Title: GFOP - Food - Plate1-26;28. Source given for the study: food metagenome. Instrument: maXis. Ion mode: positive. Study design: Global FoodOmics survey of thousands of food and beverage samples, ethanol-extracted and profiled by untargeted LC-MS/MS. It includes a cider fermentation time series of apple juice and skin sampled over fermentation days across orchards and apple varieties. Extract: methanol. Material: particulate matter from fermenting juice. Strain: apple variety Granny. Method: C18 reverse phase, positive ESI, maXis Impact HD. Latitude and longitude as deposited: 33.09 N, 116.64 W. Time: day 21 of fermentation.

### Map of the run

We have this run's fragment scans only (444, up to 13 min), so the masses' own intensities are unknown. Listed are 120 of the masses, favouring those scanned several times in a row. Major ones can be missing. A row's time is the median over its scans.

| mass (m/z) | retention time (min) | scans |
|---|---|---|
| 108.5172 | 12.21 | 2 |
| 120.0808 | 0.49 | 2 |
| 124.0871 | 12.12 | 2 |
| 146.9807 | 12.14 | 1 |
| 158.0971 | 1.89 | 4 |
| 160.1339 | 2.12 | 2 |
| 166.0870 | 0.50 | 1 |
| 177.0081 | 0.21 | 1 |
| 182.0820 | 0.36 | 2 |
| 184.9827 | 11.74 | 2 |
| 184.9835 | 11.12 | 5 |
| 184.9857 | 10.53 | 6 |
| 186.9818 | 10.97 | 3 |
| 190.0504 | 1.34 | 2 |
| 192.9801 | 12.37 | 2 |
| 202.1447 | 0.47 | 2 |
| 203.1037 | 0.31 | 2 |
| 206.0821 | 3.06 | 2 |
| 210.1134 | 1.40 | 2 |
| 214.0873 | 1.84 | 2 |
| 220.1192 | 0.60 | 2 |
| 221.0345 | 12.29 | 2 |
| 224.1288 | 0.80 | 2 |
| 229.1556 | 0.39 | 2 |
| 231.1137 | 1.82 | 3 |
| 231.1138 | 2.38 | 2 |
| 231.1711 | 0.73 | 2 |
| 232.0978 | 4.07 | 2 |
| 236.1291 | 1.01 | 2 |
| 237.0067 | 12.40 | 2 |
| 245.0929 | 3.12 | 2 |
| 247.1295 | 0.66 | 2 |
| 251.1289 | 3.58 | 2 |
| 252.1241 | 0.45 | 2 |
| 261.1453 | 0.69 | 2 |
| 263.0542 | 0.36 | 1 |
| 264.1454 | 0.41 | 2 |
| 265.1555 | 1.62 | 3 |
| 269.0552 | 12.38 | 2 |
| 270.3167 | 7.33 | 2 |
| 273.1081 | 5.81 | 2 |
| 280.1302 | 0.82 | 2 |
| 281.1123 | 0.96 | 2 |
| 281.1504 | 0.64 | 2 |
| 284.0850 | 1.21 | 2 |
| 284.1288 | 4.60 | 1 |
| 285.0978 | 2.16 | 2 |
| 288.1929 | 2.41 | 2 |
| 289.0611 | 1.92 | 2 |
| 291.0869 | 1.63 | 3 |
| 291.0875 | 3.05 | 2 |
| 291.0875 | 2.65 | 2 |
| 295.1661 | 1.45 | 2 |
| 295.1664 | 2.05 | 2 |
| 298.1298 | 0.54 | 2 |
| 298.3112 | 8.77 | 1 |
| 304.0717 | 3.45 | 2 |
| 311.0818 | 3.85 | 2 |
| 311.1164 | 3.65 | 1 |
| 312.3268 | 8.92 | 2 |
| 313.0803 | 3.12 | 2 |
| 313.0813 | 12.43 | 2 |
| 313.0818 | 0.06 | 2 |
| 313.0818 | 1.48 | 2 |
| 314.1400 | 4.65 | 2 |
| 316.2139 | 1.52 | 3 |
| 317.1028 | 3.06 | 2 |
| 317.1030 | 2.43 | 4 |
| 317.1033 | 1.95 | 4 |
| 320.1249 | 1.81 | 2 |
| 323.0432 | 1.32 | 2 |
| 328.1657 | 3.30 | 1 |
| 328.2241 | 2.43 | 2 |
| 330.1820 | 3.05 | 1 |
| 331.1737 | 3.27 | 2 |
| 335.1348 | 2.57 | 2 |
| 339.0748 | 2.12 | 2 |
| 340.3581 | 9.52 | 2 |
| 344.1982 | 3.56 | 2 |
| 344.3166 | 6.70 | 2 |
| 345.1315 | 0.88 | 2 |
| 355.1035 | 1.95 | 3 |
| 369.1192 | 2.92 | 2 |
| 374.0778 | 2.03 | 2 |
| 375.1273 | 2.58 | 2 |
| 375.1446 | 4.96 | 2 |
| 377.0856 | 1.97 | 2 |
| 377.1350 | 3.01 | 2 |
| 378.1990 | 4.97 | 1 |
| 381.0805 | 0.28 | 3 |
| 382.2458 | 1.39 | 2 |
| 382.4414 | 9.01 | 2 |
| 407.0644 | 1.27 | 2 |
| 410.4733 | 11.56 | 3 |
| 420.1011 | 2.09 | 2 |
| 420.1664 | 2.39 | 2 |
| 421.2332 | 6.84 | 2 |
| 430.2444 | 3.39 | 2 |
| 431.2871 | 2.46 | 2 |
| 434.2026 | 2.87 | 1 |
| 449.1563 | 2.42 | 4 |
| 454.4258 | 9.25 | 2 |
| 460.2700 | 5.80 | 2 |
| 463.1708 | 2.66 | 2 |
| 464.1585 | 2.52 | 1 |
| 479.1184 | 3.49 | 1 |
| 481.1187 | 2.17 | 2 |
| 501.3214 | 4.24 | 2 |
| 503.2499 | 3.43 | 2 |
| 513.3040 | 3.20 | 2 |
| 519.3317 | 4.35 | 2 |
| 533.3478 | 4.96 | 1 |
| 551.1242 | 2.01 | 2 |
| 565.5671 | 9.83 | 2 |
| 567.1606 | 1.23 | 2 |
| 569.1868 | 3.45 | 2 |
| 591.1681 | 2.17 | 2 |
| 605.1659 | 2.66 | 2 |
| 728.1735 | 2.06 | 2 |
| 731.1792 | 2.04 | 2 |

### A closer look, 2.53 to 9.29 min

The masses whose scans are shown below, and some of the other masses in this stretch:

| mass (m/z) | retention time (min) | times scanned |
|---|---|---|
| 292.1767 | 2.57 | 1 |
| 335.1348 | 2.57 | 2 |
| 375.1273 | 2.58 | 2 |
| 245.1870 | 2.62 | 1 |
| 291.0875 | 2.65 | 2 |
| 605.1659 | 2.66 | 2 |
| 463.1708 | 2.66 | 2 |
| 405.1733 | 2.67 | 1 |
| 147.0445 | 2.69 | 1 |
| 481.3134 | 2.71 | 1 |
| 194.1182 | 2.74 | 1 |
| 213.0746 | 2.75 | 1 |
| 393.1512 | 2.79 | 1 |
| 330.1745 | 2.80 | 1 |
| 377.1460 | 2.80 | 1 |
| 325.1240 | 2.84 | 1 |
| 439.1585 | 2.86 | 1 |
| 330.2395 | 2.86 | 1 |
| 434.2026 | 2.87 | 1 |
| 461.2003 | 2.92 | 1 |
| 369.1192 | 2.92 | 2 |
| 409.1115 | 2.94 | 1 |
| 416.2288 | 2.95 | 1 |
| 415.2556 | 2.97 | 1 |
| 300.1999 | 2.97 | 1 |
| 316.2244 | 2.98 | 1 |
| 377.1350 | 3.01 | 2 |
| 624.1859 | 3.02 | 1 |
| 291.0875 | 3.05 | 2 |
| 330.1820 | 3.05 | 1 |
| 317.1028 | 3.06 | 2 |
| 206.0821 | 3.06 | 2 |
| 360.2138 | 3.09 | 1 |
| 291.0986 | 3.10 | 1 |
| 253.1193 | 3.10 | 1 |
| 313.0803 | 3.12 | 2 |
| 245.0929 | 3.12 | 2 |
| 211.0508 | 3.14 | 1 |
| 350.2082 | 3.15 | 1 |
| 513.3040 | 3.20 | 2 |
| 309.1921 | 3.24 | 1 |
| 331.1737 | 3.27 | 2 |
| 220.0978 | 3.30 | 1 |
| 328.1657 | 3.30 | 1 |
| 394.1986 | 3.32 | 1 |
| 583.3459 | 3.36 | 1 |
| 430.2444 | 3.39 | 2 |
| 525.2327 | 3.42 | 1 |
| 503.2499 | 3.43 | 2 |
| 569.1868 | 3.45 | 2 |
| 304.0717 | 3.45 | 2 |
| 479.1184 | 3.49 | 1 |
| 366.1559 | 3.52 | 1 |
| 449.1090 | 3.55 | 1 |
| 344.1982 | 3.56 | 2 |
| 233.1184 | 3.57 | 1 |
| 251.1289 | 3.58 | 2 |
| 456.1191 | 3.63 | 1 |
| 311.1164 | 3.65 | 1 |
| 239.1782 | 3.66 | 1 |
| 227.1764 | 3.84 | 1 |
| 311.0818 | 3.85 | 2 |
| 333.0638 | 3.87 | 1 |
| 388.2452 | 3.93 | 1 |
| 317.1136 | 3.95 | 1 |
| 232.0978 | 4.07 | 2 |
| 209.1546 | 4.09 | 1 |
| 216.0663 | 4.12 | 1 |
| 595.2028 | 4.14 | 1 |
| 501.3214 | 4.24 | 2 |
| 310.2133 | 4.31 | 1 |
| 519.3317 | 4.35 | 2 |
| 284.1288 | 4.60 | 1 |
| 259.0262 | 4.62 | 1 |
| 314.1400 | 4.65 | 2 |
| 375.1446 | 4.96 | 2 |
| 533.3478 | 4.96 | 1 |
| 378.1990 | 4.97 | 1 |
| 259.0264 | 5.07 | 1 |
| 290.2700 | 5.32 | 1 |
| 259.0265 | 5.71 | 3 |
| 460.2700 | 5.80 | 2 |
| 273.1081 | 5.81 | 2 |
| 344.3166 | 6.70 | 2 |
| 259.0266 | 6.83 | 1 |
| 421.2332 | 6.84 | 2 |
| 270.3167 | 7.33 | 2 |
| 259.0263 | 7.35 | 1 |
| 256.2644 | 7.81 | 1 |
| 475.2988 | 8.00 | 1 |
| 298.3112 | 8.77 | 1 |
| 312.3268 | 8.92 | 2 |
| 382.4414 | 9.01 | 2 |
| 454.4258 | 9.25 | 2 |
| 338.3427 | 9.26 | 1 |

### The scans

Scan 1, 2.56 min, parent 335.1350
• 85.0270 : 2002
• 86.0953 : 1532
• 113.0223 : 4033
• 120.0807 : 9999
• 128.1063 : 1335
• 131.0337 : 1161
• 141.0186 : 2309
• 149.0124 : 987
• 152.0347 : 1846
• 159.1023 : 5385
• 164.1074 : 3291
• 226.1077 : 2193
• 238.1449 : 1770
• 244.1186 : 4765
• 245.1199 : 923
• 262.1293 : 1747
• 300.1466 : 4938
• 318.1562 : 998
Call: Losses from the precursor: C6H8O6 to 159.1023. Fragments with one fitting formula: 164.1074 C10H14NO+, 159.1023 C8H15O3+, 120.0807 C8H10N+.

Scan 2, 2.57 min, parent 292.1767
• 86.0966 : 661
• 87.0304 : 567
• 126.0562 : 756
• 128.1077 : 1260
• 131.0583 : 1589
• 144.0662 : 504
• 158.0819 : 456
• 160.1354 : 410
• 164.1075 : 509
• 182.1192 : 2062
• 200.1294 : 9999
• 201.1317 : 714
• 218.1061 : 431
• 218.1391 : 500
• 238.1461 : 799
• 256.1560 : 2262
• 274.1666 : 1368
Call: Losses from the precursor: H2O to 274.1666, 2 H2O to 256.1560. Assigned product ions: 274.1666 C13H24NO5+, 256.1560 C13H22NO4+, 200.1294 C10H18NO3+, 164.1075 C10H14NO+, 128.1077 C7H14NO+, 86.0966 C5H12N+. Likely formula C13H25NO6 ([M+H]+, ion C13H26NO6+). (p = 0.72)

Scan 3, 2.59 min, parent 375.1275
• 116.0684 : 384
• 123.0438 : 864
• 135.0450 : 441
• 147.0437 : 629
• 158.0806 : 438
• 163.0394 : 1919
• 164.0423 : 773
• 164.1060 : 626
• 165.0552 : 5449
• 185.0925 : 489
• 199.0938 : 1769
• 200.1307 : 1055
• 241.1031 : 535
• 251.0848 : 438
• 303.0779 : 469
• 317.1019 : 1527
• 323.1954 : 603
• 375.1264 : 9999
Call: Losses from the precursor: C6H8O6 to 199.0938. Likely formula C14H24O10 ([M+Na]+, ion C14H24NaO10+). This scan alone may not settle the call. (p = 0.87)

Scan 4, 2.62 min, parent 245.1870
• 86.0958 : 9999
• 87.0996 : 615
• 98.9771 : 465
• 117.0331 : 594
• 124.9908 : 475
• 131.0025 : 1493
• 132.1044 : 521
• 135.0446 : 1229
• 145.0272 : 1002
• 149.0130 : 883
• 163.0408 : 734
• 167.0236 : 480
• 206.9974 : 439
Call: Ion formula probably C12H25N2O3+. The call may need more than this one scan. (p = 0.56).
Possible structures for C12H24N2O3 [M+H]+ (probability):
- 20% Leucylleucine, CC(C)CC(N)C(=O)NC(CC(C)C)C(=O)O
- 3% H-Leu-Ile-OH, CCC(C)C(NC(=O)C(N)CC(C)C)C(=O)O
- 77% none of these

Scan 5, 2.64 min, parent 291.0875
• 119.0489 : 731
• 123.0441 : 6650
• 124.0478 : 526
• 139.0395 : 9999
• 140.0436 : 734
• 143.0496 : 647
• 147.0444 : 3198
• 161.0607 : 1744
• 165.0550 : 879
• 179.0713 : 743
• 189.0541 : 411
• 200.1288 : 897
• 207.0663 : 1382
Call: Fragments: 139.0395 C7H7O3+, 123.0441 C7H7O2+. [M+H]+ of epicatechin (C15H14O6); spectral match. Oc1cc(O)c2c(c1)OC(c1ccc(O)c(O)c1)C(O)C2 Could also be 3`,4,4`,5,7-Pentahydroxyflavan (Oc1cc(O)c2c(c1)OC(c1ccc(O)c(O)c1)CC2O). (Flavonoids)

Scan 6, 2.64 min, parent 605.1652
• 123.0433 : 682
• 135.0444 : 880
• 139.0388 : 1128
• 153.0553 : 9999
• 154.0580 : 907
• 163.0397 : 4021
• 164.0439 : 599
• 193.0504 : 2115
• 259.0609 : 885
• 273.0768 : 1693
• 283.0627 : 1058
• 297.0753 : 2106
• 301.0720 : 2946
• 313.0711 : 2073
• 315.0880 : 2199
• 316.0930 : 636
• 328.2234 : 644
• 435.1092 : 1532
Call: Fragment formulas: 315.0880 C17H15O6+, 301.0720 C16H13O6+, 297.0753 C17H13O5+, 193.0504 C10H9O4+, 163.0397 C9H7O3+, 153.0553 C8H9O3+. Likely formula C32H28O12 ([M+H]+, ion C32H29O12+). (p = 0.88) Likely class: Flavonoids.

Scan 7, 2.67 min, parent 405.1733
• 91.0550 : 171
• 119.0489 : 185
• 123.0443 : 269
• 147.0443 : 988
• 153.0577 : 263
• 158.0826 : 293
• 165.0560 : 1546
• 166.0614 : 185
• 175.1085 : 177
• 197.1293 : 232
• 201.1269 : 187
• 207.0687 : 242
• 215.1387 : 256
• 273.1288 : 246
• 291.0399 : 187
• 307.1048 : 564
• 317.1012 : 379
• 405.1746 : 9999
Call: Losses from the precursor: C5H8O4 to 273.1288. Fragments with one fitting formula: 91.0550 C7H7+.

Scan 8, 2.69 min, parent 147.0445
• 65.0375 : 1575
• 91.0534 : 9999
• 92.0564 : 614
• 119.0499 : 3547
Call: Assigned product ions: 119.0499 C8H7O+, 91.0534 C7H7+. Ion formula C9H7O2+; adduct and structure open. (p = 1.00)

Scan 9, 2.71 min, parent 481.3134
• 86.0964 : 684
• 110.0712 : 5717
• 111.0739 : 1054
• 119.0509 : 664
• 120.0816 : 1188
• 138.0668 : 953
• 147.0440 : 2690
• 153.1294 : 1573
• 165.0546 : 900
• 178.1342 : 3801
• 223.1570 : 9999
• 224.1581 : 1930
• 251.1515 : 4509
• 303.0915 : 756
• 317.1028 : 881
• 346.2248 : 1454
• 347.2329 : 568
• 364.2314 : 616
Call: Assigned product ions: 251.1515 C12H19N4O2+, 178.1342 C10H16N3+, 110.0712 C5H8N3+. Likely formula C23H40N6O5 ([M+H]+, ion C23H41N6O5+). (p = 0.96). Likely class: Polypeptides.
Possible structures for C23H40N6O5 [M+H]+ (probability):
- 6% CC(C)CC(NC(=O)C(N)Cc1cnc[nH]1)C(=O)NC(CC(C)C)C(=O)NC(C(=O)O)C(C)C (in silico)
- 4% CCC(C)C(NC(=O)C(N)Cc1cnc[nH]1)C(=O)NC(CC(C)C)C(=O)NC(C(=O)O)C(C)C (in silico)
- 90% none of these

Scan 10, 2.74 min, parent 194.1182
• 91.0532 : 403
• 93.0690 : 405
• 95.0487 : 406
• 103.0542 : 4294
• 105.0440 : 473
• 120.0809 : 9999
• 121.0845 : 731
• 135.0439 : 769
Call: Losses from the precursor: C3H9NO2 to 103.0542. Assigned ions: 135.0439 C8H7O2+, 120.0809 C8H10N+, 103.0542 C8H7+, 95.0487 C6H7O+, 93.0690 C7H9+. Tentatively Ethyl L-phenylalanate, CCOC(=O)C(N)Cc1ccccc1 (C11H15NO2, [M+H]+). (p = 0.62).
Possible structures for C11H15NO2 [M+H]+ (probability):
- 62% Ethyl L-phenylalanate, CCOC(=O)C(N)Cc1ccccc1
- 38% none of these

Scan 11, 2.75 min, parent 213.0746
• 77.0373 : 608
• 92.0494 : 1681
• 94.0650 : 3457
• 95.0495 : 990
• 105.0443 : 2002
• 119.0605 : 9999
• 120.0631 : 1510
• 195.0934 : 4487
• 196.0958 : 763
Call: Fragments with one fitting formula: 119.0605 C7H7N2+, 105.0443 C6H5N2+, 95.0495 C6H7O+, 94.0650 C6H8N+, 92.0494 C6H6N+.

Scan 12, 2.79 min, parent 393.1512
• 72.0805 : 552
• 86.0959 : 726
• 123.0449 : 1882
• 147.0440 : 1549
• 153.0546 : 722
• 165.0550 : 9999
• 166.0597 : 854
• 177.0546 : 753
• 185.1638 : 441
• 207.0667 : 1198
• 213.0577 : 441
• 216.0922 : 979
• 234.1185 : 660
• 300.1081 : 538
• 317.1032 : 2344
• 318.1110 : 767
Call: Likely formula C16H20N6O6 ([M+H]+, ion C16H21N6O6+). This scan alone may not settle the call. (p = 0.70).
Possible structures for C16H20N6O6 [M+H]+ (probability):
- 41% COC(=O)NC(C(=O)OC)C(O)Cc1c(C)nc2n(C)c3nc[nH]c3c(=O)n12
- 59% none of these

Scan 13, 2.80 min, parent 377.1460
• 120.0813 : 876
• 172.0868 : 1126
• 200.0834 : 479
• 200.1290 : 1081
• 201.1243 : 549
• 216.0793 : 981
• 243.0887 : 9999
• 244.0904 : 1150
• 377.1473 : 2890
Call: Peaks explained: 243.0887 C12H11N4O2+, 172.0868 C10H10N3+. Likely Riboflavin, Cc1cc2nc3c(=O)[nH]c(=O)nc-3n(CC(O)C(O)C(O)CO)c2cc1C (C17H20N4O6, [M+H]+). (p = 0.89). Likely class: Pteridines and derivatives.
Possible structures for C17H20N4O6 [M+H]+ (probability):
- 89% Riboflavin, Cc1cc2nc3c(=O)[nH]c(=O)nc-3n(CC(O)C(O)C(O)CO)c2cc1C
- 11% none of these

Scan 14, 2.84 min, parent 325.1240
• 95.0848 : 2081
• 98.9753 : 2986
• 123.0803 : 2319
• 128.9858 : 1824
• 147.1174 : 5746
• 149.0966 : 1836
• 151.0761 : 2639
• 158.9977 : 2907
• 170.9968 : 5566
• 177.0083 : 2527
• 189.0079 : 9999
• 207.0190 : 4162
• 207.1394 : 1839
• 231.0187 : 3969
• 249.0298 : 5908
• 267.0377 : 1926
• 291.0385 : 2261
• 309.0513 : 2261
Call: Likely metal adduct ion. (p = 0.55)

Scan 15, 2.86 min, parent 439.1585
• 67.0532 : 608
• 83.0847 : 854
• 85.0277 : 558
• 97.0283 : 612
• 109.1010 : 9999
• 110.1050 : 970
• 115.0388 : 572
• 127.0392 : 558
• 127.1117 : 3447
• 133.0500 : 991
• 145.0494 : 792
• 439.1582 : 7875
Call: Ion formula probably C19H28NaO10+. This ion alone may not settle the call. (p = 0.79)

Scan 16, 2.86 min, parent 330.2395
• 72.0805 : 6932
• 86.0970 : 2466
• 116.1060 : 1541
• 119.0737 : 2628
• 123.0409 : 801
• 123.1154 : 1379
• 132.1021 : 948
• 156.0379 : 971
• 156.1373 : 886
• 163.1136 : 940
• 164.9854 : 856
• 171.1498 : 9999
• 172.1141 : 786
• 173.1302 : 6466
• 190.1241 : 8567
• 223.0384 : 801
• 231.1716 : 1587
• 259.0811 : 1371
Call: Likely formula C16H31N3O4 ([M+H]+, ion C16H32N3O4+). This scan alone may not settle the call. (p = 0.89)

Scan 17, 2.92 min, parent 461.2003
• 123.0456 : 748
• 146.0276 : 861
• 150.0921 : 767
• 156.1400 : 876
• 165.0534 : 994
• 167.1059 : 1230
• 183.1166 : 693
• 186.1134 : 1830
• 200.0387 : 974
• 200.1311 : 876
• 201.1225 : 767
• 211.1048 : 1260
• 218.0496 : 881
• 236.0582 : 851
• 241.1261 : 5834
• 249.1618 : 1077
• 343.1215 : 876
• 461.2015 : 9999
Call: Fragments with one fitting formula: 150.0921 C9H12NO+.

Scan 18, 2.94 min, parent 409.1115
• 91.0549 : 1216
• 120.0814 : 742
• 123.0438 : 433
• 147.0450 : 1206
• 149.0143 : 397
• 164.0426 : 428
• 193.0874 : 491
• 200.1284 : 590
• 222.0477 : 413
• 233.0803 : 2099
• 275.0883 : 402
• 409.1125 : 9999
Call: Fragments with one fitting formula: 120.0814 C8H10N+, 91.0549 C7H7+. Ranked ion formulas (unconfirmed): C18H22ClN4O3S+, score 0.12.

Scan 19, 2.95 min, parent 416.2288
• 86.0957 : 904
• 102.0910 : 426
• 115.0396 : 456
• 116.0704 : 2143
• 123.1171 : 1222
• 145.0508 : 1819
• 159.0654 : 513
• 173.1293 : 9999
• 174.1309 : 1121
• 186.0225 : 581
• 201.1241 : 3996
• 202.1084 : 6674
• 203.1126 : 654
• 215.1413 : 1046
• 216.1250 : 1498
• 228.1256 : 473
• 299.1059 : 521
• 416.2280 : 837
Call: Ion formula C20H34NO8+; adduct and structure open. This scan alone may not settle the call. Much of the strong signal is not assigned to this ion.

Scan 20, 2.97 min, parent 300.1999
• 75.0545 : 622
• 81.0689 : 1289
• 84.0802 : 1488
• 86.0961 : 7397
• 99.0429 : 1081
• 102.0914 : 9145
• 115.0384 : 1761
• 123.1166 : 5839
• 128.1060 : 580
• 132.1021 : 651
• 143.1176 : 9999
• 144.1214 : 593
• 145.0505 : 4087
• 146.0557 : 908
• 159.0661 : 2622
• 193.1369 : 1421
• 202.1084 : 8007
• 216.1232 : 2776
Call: Fragments with one fitting formula: 123.1166 C9H15+, 86.0961 C5H12N+, 84.0802 C5H10N+, 75.0545 C2H7N2O+.

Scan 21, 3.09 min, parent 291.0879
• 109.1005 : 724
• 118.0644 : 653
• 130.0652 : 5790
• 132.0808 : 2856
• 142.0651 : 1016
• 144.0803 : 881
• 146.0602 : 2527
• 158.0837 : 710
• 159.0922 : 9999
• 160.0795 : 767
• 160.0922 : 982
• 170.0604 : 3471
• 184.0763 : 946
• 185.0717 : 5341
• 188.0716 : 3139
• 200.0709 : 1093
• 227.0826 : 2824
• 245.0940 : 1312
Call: Reads as calcium adduct ion (CaC9H19N2O6+). (p = 0.54)

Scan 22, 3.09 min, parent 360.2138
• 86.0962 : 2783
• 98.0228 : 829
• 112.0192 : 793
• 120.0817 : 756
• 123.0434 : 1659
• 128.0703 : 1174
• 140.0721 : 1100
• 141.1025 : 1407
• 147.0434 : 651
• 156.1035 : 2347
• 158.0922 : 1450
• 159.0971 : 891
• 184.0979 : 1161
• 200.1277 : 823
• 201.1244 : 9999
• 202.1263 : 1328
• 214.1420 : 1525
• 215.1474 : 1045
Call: Likely formula C16H29N3O6 ([M+H]+, ion C16H30N3O6+). (p = 0.92). Likely class: Polypeptides. This scan alone may not settle the call.
Possible structures for C16H29N3O6 [M+H]+ (probability):
- 10% Asp-Ile-Ile, CCC(C)C(NC(=O)C(NC(=O)C(N)CC(=O)O)C(C)CC)C(=O)O
- 7% Asp-Leu-Ile, CCC(C)C(NC(=O)C(CC(C)C)NC(=O)C(N)CC(=O)O)C(=O)O
- 7% Asp-Leu-Leu, CC(C)CC(NC(=O)C(CC(C)C)NC(=O)C(N)CC(=O)O)C(=O)O
- 7% Asp-Ile-Leu, CCC(C)C(NC(=O)C(N)CC(=O)O)C(=O)NC(CC(C)C)C(=O)O
- 69% none of these

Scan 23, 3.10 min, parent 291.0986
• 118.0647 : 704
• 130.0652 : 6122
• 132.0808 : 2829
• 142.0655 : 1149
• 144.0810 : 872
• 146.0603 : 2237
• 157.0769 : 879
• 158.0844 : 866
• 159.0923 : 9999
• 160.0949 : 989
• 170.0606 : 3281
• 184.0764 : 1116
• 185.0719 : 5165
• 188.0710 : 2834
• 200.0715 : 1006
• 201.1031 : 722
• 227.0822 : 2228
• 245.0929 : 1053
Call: Losses from the precursor: CH2O2 to 245.0929, CH2O2 + H2O to 227.0822. Fragment formulas: 188.0710 C11H10NO2+, 185.0719 C11H9N2O+, 170.0606 C11H8NO+, 159.0923 C10H11N2+, 132.0808 C9H10N+, 130.0652 C9H8N+. Tentatively Malonyltryptophan, O=C(O)CC(=O)NC(Cc1c[nH]c2ccccc12)C(=O)O (C14H14N2O5, [M+H]+). (p = 0.67). Likely class: Carboxylic acids and derivatives.
Possible structures for C14H14N2O5 [M+H]+ (probability):
- 67% Malonyltryptophan, O=C(O)CC(=O)NC(Cc1c[nH]c2ccccc12)C(=O)O
- 33% none of these

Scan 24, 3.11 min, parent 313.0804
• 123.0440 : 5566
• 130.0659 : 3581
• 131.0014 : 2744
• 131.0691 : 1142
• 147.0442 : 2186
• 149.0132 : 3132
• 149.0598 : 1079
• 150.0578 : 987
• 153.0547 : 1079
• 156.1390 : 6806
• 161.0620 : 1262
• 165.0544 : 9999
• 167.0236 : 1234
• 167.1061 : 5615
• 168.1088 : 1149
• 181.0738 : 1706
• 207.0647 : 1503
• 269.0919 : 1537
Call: Comes out with scan 23, and together they fit one molecule, C14H14N2O5, as [M+H]+ there and [M+Na]+ here. So this ion is probably C14H14N2NaO5+.

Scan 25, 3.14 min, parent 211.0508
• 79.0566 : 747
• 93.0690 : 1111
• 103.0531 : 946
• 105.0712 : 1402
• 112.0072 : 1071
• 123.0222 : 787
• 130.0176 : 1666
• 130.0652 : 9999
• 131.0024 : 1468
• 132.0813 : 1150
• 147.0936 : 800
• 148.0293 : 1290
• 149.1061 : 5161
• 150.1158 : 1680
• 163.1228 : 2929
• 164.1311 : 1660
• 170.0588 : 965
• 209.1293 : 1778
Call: Fragments with one fitting formula: 132.0813 C9H10N+.

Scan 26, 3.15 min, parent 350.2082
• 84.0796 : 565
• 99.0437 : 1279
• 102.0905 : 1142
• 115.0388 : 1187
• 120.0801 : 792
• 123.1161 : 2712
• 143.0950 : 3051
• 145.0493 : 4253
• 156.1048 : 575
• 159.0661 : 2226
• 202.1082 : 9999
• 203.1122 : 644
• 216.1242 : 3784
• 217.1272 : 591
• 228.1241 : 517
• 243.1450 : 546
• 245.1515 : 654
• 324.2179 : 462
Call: Likely formula C18H27N3O4 ([M+H]+, ion C18H28N3O4+). This scan alone may not settle the call. (p = 0.77)

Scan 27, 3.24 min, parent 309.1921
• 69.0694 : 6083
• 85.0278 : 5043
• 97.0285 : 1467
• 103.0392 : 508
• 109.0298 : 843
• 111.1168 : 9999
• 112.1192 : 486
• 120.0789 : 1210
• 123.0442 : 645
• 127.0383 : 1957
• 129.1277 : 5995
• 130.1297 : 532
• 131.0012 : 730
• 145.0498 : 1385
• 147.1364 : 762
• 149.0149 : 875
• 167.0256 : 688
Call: Losses from the precursor: C6H12O6 to 129.1277. Ranked ion formulas (unconfirmed): C14H29O7+, score 0.78. If right, neutral C14H28O7, [M+H]+. Assuming C14H29O7+: assigned product ions: 129.1277 C8H17O+, 111.1168 C8H15+, 69.0694 C5H9+.

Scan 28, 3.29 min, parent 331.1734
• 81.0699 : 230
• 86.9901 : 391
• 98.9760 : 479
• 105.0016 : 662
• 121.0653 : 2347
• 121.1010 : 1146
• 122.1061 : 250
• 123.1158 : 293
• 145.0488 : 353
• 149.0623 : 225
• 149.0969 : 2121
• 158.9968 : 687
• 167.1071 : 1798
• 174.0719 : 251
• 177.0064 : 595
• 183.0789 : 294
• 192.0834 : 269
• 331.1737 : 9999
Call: Likely formula C14H28O7 ([M+Na]+, ion C14H28NaO7+). (p = 0.89) Likely class: Fatty Acyls. This ion alone may not settle the call.

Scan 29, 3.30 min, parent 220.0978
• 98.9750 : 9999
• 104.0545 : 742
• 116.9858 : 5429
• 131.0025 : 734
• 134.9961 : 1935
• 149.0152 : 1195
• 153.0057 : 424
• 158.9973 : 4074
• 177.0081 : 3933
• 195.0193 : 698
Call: Reads as calcium adduct ion (CaC6H18N3O3+). (p = 0.66)

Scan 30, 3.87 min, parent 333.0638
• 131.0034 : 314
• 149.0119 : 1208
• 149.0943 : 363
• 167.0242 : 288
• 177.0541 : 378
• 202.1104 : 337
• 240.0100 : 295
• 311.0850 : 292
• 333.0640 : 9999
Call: Likely Sulfadimethoxine, COc1cc(NS(=O)(=O)c2ccc(N)cc2)nc(OC)n1 (C12H14N4O4S, [M+Na]+). (p = 0.74) Likely class: Benzene and substituted derivatives. This ion alone may not settle the call.

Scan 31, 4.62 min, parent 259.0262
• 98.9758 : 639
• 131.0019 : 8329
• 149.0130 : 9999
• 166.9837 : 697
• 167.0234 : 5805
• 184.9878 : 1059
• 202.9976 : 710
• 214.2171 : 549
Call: Likely metal adduct ion. (p = 0.82)

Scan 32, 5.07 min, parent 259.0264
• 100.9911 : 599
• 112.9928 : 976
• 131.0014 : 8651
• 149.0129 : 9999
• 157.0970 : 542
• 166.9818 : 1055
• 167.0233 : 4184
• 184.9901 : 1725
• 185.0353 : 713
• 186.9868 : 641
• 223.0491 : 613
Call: Likely metal adduct ion. (p = 0.82)

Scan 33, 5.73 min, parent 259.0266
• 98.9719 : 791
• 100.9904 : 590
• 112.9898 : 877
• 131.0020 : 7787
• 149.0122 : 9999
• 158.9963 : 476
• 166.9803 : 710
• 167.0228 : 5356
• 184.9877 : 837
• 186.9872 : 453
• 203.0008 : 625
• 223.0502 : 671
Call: Likely metal adduct ion. (p = 0.82)

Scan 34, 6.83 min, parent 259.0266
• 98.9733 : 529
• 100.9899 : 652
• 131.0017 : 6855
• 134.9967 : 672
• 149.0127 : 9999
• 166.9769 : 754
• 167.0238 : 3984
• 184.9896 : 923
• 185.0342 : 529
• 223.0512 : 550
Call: Likely metal adduct ion. (p = 0.82)

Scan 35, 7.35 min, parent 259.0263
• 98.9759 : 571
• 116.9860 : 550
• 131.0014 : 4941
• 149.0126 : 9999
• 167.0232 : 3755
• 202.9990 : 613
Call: Likely metal adduct ion. (p = 0.82)

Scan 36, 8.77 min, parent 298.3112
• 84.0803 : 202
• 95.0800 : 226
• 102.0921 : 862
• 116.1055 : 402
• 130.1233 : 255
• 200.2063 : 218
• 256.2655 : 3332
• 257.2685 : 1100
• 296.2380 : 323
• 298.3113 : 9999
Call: Ion formula C19H40NO+; adduct and structure open. This scan alone may not settle the call.

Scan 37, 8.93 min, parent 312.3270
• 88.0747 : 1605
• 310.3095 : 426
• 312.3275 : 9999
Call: Ion formula C20H42NO+; adduct and structure open. This scan alone may not settle the call.

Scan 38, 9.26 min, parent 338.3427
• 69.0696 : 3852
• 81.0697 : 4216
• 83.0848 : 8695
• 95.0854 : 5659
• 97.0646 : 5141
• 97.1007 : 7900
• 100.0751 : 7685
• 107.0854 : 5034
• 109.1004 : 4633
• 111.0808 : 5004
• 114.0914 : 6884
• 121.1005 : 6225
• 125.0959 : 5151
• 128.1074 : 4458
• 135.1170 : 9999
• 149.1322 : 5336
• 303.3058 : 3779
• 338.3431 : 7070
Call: Losses from the precursor: H2O + NH3 to 303.3058. Peaks explained: 135.1170 C10H15+, 83.0848 C6H11+. Likely formula C22H43NO ([M+H]+, ion C22H44NO+). (p = 0.96) Likely class: Fatty Acyls.

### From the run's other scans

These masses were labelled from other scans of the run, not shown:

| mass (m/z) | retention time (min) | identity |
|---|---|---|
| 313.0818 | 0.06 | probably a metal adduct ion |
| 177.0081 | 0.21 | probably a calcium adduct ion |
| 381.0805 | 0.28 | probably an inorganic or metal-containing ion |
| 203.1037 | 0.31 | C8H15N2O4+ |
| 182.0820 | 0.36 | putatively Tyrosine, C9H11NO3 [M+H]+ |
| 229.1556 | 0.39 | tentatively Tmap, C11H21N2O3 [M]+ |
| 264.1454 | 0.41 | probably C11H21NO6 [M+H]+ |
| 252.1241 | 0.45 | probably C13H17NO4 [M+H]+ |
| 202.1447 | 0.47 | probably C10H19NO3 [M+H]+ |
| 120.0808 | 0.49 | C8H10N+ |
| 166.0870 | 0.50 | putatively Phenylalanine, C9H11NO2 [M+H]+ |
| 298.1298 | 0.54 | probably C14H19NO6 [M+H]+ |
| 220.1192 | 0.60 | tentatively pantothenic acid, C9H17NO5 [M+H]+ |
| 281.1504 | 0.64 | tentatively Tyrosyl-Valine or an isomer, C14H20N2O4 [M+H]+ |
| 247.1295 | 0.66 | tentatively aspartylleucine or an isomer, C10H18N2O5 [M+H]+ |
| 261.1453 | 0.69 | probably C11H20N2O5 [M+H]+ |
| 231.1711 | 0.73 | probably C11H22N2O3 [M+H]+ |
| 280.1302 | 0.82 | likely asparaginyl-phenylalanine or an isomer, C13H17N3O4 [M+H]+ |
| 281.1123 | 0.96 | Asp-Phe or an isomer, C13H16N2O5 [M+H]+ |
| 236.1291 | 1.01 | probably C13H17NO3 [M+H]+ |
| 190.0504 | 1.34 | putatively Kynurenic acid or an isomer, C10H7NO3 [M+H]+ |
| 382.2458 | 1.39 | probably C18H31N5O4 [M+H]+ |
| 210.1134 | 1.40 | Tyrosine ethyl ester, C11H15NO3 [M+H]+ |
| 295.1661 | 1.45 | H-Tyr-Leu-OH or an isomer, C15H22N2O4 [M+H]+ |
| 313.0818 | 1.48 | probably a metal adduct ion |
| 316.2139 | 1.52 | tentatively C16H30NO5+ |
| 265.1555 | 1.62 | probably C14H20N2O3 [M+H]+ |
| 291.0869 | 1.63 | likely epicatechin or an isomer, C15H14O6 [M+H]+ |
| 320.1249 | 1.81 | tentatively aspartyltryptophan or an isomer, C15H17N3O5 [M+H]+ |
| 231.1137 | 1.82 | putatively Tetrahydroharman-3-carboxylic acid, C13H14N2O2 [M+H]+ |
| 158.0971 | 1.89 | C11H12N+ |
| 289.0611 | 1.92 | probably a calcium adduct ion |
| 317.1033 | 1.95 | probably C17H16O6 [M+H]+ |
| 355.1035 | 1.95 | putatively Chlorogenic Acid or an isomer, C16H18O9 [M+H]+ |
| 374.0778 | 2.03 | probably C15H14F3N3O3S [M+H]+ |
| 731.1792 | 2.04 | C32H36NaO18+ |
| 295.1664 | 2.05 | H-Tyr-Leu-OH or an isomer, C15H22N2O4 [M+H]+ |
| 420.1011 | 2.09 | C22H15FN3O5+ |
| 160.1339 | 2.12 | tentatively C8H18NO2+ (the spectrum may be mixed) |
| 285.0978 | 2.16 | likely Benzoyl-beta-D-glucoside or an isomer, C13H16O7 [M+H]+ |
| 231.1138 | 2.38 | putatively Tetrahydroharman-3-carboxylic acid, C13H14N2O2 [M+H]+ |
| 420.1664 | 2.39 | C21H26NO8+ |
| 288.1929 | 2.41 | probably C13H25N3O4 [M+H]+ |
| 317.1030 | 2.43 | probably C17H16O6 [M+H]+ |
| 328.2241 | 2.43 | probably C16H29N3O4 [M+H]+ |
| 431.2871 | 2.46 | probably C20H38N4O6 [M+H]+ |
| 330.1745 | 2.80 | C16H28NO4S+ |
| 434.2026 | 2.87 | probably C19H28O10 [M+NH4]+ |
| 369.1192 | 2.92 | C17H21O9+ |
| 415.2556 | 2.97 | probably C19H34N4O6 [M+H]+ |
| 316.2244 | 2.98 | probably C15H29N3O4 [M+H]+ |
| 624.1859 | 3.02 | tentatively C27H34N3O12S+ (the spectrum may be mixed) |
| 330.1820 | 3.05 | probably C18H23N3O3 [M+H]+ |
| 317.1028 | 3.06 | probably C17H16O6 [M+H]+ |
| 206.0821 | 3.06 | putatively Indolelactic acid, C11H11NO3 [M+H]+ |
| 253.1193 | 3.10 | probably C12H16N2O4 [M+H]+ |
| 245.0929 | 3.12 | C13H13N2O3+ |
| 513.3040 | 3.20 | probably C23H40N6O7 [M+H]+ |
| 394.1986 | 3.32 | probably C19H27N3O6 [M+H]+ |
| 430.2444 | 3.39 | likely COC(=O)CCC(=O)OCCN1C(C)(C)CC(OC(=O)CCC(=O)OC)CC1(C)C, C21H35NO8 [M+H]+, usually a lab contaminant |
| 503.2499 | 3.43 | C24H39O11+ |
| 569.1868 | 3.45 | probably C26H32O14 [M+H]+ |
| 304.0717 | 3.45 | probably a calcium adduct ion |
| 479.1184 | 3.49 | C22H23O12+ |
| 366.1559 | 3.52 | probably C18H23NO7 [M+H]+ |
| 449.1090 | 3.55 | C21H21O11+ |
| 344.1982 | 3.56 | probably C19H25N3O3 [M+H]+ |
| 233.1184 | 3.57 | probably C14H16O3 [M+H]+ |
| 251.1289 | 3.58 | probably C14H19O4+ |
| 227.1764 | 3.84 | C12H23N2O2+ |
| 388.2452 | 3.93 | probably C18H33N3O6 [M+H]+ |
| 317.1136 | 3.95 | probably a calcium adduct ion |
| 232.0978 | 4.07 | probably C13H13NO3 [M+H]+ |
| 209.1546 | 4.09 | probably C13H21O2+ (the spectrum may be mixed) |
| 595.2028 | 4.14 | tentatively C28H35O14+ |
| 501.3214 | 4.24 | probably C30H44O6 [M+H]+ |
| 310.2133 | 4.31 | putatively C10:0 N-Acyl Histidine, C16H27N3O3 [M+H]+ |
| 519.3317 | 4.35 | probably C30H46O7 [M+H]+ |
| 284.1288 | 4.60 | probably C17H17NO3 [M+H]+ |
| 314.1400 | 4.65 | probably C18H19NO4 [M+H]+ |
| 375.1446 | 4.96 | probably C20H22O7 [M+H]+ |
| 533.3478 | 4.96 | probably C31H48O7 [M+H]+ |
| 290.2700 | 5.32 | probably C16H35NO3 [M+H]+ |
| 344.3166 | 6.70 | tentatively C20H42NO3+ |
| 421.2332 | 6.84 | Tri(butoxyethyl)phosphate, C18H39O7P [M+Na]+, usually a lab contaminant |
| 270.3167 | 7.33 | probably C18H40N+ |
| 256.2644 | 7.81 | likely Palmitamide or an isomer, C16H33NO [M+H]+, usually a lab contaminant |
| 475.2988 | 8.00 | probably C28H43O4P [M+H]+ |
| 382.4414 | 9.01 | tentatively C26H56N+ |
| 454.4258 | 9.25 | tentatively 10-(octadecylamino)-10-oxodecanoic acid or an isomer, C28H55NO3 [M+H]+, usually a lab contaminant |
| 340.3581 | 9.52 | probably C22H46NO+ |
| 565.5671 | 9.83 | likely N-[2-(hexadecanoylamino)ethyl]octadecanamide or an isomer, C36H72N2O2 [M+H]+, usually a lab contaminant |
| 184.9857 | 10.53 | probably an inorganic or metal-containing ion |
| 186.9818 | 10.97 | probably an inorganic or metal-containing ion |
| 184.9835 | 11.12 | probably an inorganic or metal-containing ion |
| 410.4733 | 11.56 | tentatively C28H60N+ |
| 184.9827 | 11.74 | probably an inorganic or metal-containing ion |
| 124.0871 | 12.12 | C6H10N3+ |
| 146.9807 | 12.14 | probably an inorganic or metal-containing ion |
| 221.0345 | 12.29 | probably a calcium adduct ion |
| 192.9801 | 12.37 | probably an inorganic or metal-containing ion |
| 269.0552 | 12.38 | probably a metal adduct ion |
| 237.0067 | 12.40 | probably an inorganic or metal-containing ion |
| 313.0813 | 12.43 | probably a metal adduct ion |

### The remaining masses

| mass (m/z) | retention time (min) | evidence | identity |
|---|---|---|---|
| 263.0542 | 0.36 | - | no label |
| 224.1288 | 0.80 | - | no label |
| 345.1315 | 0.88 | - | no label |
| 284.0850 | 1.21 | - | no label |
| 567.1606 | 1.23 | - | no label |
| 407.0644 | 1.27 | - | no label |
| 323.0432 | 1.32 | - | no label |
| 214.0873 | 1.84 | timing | probably [M+H-NH3]+ of the molecule that gives 231.1137 (putatively Tetrahydroharman-3-carboxylic acid) |
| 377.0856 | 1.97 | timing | probably [M+Na]+ of the molecule that gives 355.1035 (putatively Chlorogenic Acid or an isomer) |
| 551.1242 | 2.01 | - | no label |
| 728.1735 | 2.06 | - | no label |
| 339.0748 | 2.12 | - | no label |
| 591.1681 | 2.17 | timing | probably [2M+Na]+ of the molecule that gives 285.0978 (likely Benzoyl-beta-D-glucoside or an isomer) |
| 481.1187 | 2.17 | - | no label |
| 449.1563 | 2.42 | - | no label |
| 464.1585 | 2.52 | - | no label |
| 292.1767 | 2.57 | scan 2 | probably C13H25NO6 [M+H]+ |
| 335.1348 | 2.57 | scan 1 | no label |
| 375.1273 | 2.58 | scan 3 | probably C14H24O10 [M+Na]+ |
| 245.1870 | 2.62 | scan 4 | tentatively C12H25N2O3+ |
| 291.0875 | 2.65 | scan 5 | putatively epicatechin or an isomer, C15H14O6 [M+H]+ |
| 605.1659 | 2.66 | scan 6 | probably C32H28O12 [M+H]+ |
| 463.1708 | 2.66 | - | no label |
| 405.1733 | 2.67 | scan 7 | no label |
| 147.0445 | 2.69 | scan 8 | C9H7O2+ |
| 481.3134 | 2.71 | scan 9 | probably C23H40N6O5 [M+H]+ |
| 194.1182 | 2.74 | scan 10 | tentatively Ethyl L-phenylalanate, C11H15NO2 [M+H]+ |
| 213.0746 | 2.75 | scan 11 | no label |
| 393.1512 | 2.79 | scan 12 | probably C16H20N6O6 [M+H]+ |
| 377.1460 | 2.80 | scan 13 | likely Riboflavin, C17H20N4O6 [M+H]+ |
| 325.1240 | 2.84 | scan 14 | probably a metal adduct ion |
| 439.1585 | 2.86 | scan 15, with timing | probably [M+Na]+ of the molecule that gives 434.2026 (C19H28O10) |
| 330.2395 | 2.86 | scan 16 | probably C16H31N3O4 [M+H]+ |
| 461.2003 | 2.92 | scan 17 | no label |
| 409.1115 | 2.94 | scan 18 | no label |
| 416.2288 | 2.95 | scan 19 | probably C20H34NO8+ (the spectrum may be mixed) |
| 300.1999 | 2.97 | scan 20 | no label |
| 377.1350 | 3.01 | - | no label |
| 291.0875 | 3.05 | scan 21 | probably a calcium adduct ion |
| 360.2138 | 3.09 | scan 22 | probably C16H29N3O6 [M+H]+ |
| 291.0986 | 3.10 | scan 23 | tentatively Malonyltryptophan, C14H14N2O5 [M+H]+ |
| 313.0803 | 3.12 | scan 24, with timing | probably [M+Na]+ of the molecule that gives 291.0986 (tentatively Malonyltryptophan) |
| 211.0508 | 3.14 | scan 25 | no label |
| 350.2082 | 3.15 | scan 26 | probably C18H27N3O4 [M+H]+ |
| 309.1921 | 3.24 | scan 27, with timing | probably [M+H]+ of the molecule that gives 331.1737 (C14H28O7) |
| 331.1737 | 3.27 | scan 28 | probably C14H28O7 [M+Na]+ |
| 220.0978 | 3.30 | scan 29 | probably a calcium adduct ion |
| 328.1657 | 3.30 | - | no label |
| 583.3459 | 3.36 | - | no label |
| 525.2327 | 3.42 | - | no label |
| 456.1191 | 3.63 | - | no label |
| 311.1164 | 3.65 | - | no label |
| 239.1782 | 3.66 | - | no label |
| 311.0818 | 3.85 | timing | probably [M+H]+ of the molecule that gives 333.0638 (likely Sulfadimethoxine), often an added standard |
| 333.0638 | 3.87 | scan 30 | likely Sulfadimethoxine, C12H14N4O4S [M+Na]+, often an added standard |
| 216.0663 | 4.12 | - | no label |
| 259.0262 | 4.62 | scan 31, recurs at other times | probably a metal adduct ion (perhaps background, or a peak's tail) |
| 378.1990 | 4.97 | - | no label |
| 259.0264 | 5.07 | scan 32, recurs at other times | probably a metal adduct ion (perhaps background, or a peak's tail) |
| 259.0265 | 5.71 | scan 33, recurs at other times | probably a metal adduct ion (perhaps background, or a peak's tail) |
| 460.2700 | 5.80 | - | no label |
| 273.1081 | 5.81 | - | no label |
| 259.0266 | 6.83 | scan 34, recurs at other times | probably a metal adduct ion (perhaps background, or a peak's tail) |
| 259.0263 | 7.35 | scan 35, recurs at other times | probably a metal adduct ion (perhaps background, or a peak's tail) |
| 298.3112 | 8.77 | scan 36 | probably C19H40NO+ |
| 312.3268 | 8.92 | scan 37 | probably C20H42NO+ |
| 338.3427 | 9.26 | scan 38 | probably C22H43NO [M+H]+ |
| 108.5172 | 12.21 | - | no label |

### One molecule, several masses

- At 1.82 min, 2 masses probably come from one molecule, putatively Tetrahydroharman-3-carboxylic acid (C13H14N2O2): 231.1137 [M+H]+ and 214.0873 [M+H-NH3]+.
- At 1.95 min, 2 masses probably come from one molecule, putatively Chlorogenic Acid or an isomer (C16H18O9): 355.1035 [M+H]+ and 377.0856 [M+Na]+.
- At 2.16 min, 2 masses probably come from one molecule, likely Benzoyl-beta-D-glucoside or an isomer (C13H16O7): 285.0978 [M+H]+ and 591.1681 [2M+Na]+.
- At 2.87 min, 2 masses probably come from one molecule, C19H28O10: 434.2026 [M+NH4]+ and 439.1585 [M+Na]+.
- At 3.10 min, 2 masses probably come from one molecule, tentatively Malonyltryptophan (C14H14N2O5): 291.0986 [M+H]+ and 313.0803 [M+Na]+.
- At 3.27 min, 2 masses probably come from one molecule, C14H28O7: 331.1737 [M+Na]+ and 309.1921 [M+H]+.
- At 3.87 min, 2 masses probably come from one molecule, likely Sulfadimethoxine (C12H14N4O4S), often an added standard: 333.0638 [M+Na]+ and 311.0818 [M+H]+.